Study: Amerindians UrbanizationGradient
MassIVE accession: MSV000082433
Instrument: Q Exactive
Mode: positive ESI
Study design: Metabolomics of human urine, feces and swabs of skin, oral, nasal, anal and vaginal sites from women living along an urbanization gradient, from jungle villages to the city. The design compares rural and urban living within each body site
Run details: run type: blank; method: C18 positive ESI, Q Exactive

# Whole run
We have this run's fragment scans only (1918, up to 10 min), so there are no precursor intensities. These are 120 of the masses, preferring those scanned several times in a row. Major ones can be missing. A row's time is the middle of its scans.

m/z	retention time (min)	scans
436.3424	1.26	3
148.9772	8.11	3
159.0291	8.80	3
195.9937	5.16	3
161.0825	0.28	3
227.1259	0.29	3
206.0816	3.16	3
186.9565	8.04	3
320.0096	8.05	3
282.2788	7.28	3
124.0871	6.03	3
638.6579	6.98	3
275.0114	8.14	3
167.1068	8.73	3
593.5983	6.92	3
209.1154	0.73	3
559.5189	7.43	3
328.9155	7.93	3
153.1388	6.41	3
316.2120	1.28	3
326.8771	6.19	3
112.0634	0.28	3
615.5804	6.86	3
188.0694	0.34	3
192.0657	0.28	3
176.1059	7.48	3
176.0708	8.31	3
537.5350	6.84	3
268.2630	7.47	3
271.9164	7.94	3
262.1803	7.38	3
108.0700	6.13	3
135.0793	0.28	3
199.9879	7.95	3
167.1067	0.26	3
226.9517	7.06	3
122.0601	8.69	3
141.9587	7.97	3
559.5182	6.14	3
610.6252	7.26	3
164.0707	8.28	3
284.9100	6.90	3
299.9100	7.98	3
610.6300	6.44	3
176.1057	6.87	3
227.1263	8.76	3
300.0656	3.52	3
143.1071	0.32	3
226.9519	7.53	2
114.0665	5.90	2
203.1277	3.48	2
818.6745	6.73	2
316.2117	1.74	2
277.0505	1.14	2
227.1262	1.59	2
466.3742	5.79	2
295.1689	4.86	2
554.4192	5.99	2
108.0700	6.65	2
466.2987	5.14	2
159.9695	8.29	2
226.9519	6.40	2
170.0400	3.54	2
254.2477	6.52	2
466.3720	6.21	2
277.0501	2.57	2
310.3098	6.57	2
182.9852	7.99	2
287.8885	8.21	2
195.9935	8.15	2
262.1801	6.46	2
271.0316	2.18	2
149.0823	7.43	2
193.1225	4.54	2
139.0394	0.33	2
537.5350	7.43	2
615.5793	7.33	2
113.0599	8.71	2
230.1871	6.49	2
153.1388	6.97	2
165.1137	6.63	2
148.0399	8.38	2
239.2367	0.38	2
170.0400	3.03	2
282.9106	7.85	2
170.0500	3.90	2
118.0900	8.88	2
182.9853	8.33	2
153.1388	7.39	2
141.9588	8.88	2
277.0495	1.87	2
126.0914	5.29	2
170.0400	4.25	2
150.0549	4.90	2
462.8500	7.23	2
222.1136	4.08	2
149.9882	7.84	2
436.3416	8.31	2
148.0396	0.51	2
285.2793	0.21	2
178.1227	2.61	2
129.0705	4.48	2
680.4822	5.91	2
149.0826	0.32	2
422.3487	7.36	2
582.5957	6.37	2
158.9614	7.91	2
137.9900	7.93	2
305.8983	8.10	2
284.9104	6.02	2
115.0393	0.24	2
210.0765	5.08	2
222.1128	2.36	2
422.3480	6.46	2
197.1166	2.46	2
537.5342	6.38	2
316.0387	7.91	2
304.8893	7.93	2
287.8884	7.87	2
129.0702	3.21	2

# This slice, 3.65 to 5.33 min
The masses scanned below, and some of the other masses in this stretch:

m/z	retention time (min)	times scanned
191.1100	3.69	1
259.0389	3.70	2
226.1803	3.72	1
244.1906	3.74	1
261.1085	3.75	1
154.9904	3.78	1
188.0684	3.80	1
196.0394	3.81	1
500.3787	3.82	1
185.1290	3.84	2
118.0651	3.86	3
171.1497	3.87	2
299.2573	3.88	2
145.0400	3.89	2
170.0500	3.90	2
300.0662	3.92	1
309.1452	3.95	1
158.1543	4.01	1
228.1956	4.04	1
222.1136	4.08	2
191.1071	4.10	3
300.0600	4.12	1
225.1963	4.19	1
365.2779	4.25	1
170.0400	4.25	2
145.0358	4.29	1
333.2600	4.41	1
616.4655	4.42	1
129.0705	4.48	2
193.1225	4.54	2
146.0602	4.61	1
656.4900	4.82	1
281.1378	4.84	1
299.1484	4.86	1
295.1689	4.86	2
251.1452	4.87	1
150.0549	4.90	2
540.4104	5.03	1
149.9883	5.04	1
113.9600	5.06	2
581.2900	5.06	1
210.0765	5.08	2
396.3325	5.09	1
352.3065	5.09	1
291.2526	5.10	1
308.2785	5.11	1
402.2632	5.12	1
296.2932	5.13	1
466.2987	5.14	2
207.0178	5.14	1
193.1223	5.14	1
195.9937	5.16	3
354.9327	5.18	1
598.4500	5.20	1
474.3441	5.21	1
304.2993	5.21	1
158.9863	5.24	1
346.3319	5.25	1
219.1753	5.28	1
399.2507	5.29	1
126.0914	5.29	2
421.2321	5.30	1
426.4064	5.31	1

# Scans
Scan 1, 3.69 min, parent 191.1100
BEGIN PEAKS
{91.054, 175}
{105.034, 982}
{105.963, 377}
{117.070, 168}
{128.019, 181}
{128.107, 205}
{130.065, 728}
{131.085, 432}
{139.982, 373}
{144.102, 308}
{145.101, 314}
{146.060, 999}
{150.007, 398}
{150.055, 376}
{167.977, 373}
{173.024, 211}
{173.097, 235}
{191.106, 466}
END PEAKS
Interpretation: Low-mass fragments fit 128.107 C7H14NO+.

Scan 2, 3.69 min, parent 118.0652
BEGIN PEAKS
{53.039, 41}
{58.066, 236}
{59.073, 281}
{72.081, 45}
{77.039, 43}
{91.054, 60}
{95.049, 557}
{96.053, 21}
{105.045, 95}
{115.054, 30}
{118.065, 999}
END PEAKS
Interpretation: Composition C8H8N+; not identified further.

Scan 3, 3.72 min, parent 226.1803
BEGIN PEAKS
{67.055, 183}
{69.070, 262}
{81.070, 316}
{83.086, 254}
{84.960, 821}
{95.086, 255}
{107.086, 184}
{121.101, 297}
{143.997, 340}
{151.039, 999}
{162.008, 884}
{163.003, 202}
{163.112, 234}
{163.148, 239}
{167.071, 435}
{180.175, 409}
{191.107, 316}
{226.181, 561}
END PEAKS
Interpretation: Tentative composition C13H24NO2+. This scan alone may not settle the call.

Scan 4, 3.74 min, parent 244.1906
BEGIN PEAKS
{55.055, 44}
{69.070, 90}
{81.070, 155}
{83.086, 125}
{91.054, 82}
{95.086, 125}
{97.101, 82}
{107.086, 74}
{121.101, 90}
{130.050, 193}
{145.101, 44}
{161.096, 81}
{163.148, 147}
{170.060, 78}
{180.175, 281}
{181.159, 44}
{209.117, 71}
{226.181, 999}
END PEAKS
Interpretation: C13H26NO3+; most likely C13H25NO3 as [M+H]+. No structure assigned.
Candidates for C13H25NO3 [M+H]+, with the chance of each:
- 22% N-Undecanoylglycine, CCCCCCCCCCC(=O)NCC(=O)O
- 5% 12-formamidododecanoic acid, O=CNCCCCCCCCCCCC(=O)O
- 3% 13-amino-13-oxotridecanoic acid, NC(=O)CCCCCCCCCCCC(=O)O (in silico)
- 3% NCCCCCCCCCCCC(=O)C(=O)O (in silico)
- 67% not listed
Fragment ions:
- 55.055 C4H7+
- 69.070 C5H9+
- 81.070 C6H9+
- 83.086 C6H11+
- 91.054 C7H7+
- 95.086 C7H11+
- 97.101 C7H13+
- 107.086 C8H11+
- 121.101 C9H13+
- 130.050 C5H8NO3+
- 145.101 C11H13+
- 163.148 C12H19+
- 180.175 C12H22N+ (loss of CH2O2 + H2O)
- 181.159 C12H21O+ (loss of CH5NO2)
- 226.181 C13H24NO2+ (loss of H2O)

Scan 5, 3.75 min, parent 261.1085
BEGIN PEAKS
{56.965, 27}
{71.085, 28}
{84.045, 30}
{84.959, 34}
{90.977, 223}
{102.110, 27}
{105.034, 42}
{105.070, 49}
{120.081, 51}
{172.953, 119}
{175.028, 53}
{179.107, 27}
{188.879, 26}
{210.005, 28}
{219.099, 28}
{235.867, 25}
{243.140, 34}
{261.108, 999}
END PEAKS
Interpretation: Precursor loses C2H2O to 219.099. Low-mass fragments fit 105.070 C8H9+, 84.045 C4H6NO+, 71.085 C5H11+.

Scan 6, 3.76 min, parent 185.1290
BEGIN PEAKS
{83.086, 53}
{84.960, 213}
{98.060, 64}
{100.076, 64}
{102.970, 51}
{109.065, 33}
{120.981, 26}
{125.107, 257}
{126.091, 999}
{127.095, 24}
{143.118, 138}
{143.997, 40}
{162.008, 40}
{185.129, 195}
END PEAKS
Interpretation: C9H17N2O2+; most likely C9H16N2O2 as [M+H]+. No structure assigned.
Candidates for C9H16N2O2 [M+H]+, with the chance of each:
- 51% N-[3-(2-oxopyrrolidin-1-yl)propyl]acetamide, CC(=O)NCCCN1CCCC1=O
- 49% not listed
Fragment ions:
- 83.086 C6H11+
- 98.060 C5H8NO+ (loss of C4H9NO)
- 100.076 C5H10NO+ (loss of C4H7NO)
- 125.107 C7H13N2+ (loss of C2H4O2)
- 126.091 C7H12NO+ (loss of C2H5NO)
- 143.118 C7H15N2O+ (loss of C2H2O)
- 185.129 C9H17N2O2+ precursor

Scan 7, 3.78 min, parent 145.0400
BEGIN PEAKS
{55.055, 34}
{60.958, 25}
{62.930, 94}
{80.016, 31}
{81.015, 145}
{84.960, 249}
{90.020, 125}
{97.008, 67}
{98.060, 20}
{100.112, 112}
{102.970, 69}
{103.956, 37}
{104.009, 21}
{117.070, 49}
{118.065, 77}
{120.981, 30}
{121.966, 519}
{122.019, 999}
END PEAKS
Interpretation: Not annotated.

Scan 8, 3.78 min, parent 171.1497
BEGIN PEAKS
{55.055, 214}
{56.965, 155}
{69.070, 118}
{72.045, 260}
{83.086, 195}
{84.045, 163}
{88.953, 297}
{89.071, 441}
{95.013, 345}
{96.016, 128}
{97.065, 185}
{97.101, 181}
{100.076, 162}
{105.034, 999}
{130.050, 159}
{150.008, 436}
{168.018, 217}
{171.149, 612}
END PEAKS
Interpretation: Tentative composition C9H19N2O+. This scan alone may not settle the call. Much of the strong signal is not assigned to this ion.

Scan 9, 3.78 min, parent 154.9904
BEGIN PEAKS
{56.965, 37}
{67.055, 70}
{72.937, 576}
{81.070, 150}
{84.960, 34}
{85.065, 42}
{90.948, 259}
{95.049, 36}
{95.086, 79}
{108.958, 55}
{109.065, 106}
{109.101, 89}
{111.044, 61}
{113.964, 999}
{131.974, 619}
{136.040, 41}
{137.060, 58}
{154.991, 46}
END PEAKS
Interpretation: Likely inorganic or metal-containing ion.

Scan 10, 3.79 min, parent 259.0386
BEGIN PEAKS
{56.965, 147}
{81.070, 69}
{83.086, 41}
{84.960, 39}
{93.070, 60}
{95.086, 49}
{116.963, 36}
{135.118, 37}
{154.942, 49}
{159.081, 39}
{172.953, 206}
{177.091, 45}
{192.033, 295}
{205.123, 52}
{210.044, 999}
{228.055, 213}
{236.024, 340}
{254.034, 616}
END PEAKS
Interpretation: Likely metal adduct ion.

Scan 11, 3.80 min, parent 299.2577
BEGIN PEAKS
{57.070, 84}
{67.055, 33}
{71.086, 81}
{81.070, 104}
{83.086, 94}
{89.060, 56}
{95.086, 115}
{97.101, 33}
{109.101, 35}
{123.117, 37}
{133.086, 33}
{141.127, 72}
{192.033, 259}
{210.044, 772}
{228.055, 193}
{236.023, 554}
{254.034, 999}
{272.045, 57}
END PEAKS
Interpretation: C18H35O3+; most likely C18H34O3 as [M+H]+. No structure assigned. Much of the strong signal is not assigned to this ion.

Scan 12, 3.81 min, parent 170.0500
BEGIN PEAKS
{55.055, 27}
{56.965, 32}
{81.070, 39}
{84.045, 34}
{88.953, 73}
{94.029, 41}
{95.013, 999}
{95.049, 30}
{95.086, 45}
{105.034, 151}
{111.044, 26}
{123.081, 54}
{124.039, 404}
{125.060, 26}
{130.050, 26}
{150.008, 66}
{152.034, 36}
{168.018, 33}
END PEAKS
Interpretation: Low-mass fragments fit 123.081 C8H11O+.

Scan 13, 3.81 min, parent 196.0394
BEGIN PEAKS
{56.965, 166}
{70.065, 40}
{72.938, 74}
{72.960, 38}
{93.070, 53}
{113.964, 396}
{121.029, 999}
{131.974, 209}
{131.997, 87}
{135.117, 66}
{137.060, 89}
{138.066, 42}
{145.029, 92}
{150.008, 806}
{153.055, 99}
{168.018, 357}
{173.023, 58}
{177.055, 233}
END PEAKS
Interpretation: Probably not a sample metabolite as such: calcium adduct ion, CaC6H10N3O2+.

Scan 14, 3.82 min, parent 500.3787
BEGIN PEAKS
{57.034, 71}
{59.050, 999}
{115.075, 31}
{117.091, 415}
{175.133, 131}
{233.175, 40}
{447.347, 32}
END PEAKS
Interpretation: [M+NH4]+ of C24H50O9, probably PPG (8), CC(O)COC(C)COC(C)COC(C)COC(C)COC(C)COC(C)COC(C)CO. Likely class: Organooxygen compounds.
Candidates for C24H50O9 [M+NH4]+, with the chance of each:
- 72% PPG (8), CC(O)COC(C)COC(C)COC(C)COC(C)COC(C)COC(C)COC(C)CO
- 6% CC(O)COC(C)COC(C)COC(C)COCC(C)OCC(C)OCC(C)OCC(C)O
- 22% not listed
Fragment ions:
- 57.034 C3H5O+
- 59.050 C3H7O+
- 117.091 C6H13O2+
- 175.133 C9H19O3+
- 233.175 C12H25O4+

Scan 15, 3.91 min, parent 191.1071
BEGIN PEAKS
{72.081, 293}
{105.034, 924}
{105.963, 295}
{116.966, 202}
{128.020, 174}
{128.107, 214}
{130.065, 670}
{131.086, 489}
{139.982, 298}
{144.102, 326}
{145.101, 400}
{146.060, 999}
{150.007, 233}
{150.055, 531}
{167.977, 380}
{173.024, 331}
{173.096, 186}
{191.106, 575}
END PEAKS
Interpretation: Composition C12H15O2+; not identified further. This scan alone may not settle the call. Much of the strong signal is not assigned to this ion.

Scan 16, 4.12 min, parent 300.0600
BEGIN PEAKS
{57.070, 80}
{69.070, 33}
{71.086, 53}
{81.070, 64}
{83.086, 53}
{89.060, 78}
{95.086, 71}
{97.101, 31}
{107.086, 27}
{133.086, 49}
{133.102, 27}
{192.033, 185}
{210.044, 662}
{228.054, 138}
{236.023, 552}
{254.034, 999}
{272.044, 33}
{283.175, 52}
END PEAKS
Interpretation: Low-mass fragments fit 95.086 C7H11+, 89.060 C4H9O2+, 83.086 C6H11+, 81.070 C6H9+, 71.086 C5H11+, 57.070 C4H9+.

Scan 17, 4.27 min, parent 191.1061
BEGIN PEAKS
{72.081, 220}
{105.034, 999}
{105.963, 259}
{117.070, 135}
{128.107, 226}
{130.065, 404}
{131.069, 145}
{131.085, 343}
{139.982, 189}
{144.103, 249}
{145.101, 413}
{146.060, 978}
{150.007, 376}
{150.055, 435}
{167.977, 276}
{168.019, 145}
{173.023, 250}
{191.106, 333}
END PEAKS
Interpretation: Composition C12H15O2+; not identified further. This scan alone may not settle the call. Much of the strong signal is not assigned to this ion.

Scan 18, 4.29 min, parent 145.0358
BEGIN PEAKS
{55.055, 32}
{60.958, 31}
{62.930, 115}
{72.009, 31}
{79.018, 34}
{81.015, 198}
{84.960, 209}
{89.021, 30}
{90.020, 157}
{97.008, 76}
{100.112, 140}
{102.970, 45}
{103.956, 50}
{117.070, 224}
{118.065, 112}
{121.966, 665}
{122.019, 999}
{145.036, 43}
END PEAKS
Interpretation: Not annotated.

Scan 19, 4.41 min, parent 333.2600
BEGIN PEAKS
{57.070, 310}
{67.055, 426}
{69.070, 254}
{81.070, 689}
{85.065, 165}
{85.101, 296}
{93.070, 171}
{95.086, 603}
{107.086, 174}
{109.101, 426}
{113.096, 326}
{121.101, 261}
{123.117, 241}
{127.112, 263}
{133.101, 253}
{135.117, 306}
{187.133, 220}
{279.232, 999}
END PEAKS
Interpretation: Low-mass fragments fit 135.117 C10H15+, 133.101 C10H13+, 127.112 C8H15O+, 123.117 C9H15+, 121.101 C9H13+, 113.096 C7H13O+, 109.101 C8H13+, 107.086 C8H11+, 95.086 C7H11+, 93.070 C7H9+, 85.101 C6H13+, 85.065 C5H9O+, 81.070 C6H9+, 69.070 C5H9+, 67.055 C5H7+, 57.070 C4H9+.

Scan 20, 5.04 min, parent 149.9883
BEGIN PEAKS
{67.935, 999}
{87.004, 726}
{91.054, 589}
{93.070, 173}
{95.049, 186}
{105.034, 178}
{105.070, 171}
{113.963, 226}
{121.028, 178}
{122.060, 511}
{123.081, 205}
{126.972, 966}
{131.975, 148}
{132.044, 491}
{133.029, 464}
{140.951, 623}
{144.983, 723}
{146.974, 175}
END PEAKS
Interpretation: Probably not a sample metabolite as such: chromium adduct ion, CrC4H6N2O+.

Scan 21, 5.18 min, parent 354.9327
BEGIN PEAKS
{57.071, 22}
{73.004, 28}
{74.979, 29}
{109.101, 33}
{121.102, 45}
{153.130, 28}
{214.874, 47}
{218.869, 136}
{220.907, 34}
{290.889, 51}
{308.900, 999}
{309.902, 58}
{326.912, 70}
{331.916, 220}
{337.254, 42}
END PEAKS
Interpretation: Likely inorganic or metal-containing ion.

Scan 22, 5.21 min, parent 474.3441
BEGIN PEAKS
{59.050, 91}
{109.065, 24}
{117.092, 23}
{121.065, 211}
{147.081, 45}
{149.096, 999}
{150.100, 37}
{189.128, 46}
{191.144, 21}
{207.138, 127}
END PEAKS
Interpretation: Low-mass fragments fit 149.096 C10H13O+, 121.065 C8H9O+, 59.050 C3H7O+. Ranked ion formulas (unconfirmed): C25H48NO7+ 0.32.

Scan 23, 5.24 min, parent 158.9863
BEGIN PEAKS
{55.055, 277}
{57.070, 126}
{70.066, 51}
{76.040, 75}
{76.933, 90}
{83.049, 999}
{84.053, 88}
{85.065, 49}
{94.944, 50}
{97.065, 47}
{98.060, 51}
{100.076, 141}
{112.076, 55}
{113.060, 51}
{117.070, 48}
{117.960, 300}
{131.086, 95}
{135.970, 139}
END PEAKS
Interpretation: Not annotated.

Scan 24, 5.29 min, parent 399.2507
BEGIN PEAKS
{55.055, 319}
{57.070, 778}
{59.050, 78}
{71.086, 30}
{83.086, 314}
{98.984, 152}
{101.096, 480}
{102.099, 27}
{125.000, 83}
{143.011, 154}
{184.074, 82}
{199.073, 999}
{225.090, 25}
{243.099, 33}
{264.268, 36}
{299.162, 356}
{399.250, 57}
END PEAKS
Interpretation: Tri(butoxyethyl)phosphate, CCCCOCCOP(=O)(OCCOCCCC)OCCOCCCC; C18H39O7P, [M+H]+. No standard was run. Likely class: Organic phosphoric acids and derivatives.
Candidates for C18H39O7P [M+H]+, with the chance of each:
- 97% Tri(butoxyethyl)phosphate, CCCCOCCOP(=O)(OCCOCCCC)OCCOCCCC
- 3% not listed
Fragment ions:
- 55.055 C4H7+
- 57.070 C4H9+ (piece *CCCC)
- 59.050 C3H7O+
- 83.086 C6H11+
- 98.984 H4O4P+
- 101.096 C6H13O+ (piece *CCOCCCC)
- 125.000 C2H6O4P+
- 143.011 C2H8O5P+
- 199.073 C6H16O5P+
- 299.162 C12H28O6P+ (piece *OP(=O)(OCCOCCCC)OCCOCCCC)
- 399.250 C18H40O7P+ precursor

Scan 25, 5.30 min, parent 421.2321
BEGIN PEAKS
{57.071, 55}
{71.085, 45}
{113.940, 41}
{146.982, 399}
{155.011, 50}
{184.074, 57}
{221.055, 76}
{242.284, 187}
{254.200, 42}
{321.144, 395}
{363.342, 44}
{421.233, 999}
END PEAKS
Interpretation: Elutes with scan 24, and together they fit one molecule, C18H39O7P, as [M+H]+ there and [M+Na]+ here. Tri(butoxyethyl)phosphate, CCCCOCCOP(=O)(OCCOCCCC)OCCOCCCC; C18H39O7P, [M+Na]+. No standard was run. Likely class: Organic phosphoric acids and derivatives.
Candidates for C18H39O7P [M+Na]+, with the chance of each:
- 97% Tri(butoxyethyl)phosphate, CCCCOCCOP(=O)(OCCOCCCC)OCCOCCCC
- 3% not listed
Fragment ions:
- 57.071 C4H9+ (piece *CCCC)
- 71.085 C5H11+
- 146.982 C2H5NaO4P+
- 221.055 C6H15NaO5P+
- 321.144 C12H27NaO6P+
- 421.233 C18H39NaO7P+ precursor

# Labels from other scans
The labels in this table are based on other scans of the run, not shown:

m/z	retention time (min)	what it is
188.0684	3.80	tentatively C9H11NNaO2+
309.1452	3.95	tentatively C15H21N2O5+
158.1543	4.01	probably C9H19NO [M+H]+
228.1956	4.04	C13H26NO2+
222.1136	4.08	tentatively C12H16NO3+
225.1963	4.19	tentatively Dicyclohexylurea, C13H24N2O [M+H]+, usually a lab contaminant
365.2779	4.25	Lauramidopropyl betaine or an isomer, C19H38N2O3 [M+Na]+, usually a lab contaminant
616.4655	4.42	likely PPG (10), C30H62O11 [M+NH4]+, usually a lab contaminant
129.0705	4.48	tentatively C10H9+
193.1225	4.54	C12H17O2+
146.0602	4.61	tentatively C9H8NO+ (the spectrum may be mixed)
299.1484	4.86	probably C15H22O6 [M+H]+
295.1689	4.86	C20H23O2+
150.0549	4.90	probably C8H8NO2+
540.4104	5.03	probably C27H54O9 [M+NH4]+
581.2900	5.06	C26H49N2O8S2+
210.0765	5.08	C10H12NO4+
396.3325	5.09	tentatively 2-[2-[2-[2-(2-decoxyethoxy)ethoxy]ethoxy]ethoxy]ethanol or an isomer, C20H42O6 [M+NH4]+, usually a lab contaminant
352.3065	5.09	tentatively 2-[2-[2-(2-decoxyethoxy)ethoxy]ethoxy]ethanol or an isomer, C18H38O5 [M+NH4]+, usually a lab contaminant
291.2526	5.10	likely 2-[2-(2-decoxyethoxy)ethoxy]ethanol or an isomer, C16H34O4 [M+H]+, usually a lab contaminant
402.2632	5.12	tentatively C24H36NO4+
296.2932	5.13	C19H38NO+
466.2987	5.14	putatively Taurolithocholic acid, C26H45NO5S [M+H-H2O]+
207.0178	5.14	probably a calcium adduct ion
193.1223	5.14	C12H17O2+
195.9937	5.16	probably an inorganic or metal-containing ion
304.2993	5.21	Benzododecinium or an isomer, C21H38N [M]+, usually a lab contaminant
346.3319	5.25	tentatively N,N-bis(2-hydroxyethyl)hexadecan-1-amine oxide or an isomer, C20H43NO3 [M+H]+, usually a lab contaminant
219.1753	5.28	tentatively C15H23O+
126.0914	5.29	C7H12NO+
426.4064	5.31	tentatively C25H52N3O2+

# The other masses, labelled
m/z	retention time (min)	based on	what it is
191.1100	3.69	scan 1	unlabelled
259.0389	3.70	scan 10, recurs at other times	probably a metal adduct ion (perhaps background, or a peak's tail)
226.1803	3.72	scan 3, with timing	probably [M+H-H2O]+ of the molecule that gives 244.1906 (C13H25NO3)
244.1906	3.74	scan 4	probably C13H25NO3 [M+H]+
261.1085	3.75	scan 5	unlabelled
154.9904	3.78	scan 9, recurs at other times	probably an inorganic or metal-containing ion (perhaps background, or a peak's tail)
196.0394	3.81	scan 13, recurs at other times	probably a calcium adduct ion (perhaps background, or a peak's tail)
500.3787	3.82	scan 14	likely PPG (8), C24H50O9 [M+NH4]+, usually a lab contaminant
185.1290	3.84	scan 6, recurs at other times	probably C9H16N2O2 [M+H]+ (perhaps background, or a peak's tail)
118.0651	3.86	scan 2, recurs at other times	probably C8H8N+ (perhaps background, or a peak's tail)
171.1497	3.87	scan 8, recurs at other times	tentatively C9H19N2O+ (the spectrum may be mixed) (perhaps background, or a peak's tail)
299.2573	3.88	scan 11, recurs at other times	probably C18H34O3 [M+H]+ (the spectrum may be mixed) (perhaps background, or a peak's tail)
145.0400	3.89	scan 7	unlabelled
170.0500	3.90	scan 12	unlabelled
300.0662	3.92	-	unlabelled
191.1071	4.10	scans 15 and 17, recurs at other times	probably C12H15O2+ (the spectrum may be mixed) (perhaps background, or a peak's tail)
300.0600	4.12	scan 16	unlabelled
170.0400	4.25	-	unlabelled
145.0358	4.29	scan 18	unlabelled
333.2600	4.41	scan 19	unlabelled
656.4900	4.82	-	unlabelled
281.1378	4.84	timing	probably [M+H-H2O]+ of the molecule that gives 299.1484 (C15H22O6)
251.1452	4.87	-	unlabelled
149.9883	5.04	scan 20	probably a chromium adduct ion
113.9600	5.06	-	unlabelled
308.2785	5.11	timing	probably [M+NH4]+ of the molecule that gives 291.2526 (likely 2-[2-(2-decoxyethoxy)ethoxy]ethanol or an isomer), usually a lab contaminant
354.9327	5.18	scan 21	probably an inorganic or metal-containing ion
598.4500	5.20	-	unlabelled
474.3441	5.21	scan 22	unlabelled
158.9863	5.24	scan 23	unlabelled
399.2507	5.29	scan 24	Tri(butoxyethyl)phosphate, C18H39O7P [M+H]+, usually a lab contaminant
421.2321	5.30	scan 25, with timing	probably [M+Na]+ of the molecule that gives 399.2507 (Tri(butoxyethyl)phosphate), usually a lab contaminant

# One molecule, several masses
- At 3.74 min, 2 masses probably come from one molecule, C13H25NO3: 244.1906 [M+H]+ and 226.1803 [M+H-H2O]+.
- At 4.86 min, 2 masses probably come from one molecule, C15H22O6: 299.1484 [M+H]+ and 281.1378 [M+H-H2O]+.
- At 5.10 min, 2 masses probably come from one molecule, likely 2-[2-(2-decoxyethoxy)ethoxy]ethanol or an isomer (C16H34O4), usually a lab contaminant: 291.2526 [M+H]+ and 308.2785 [M+NH4]+.
- At 5.29 min, 2 masses probably come from one molecule, Tri(butoxyethyl)phosphate (C18H39O7P), usually a lab contaminant: 399.2507 [M+H]+ and 421.2321 [M+Na]+.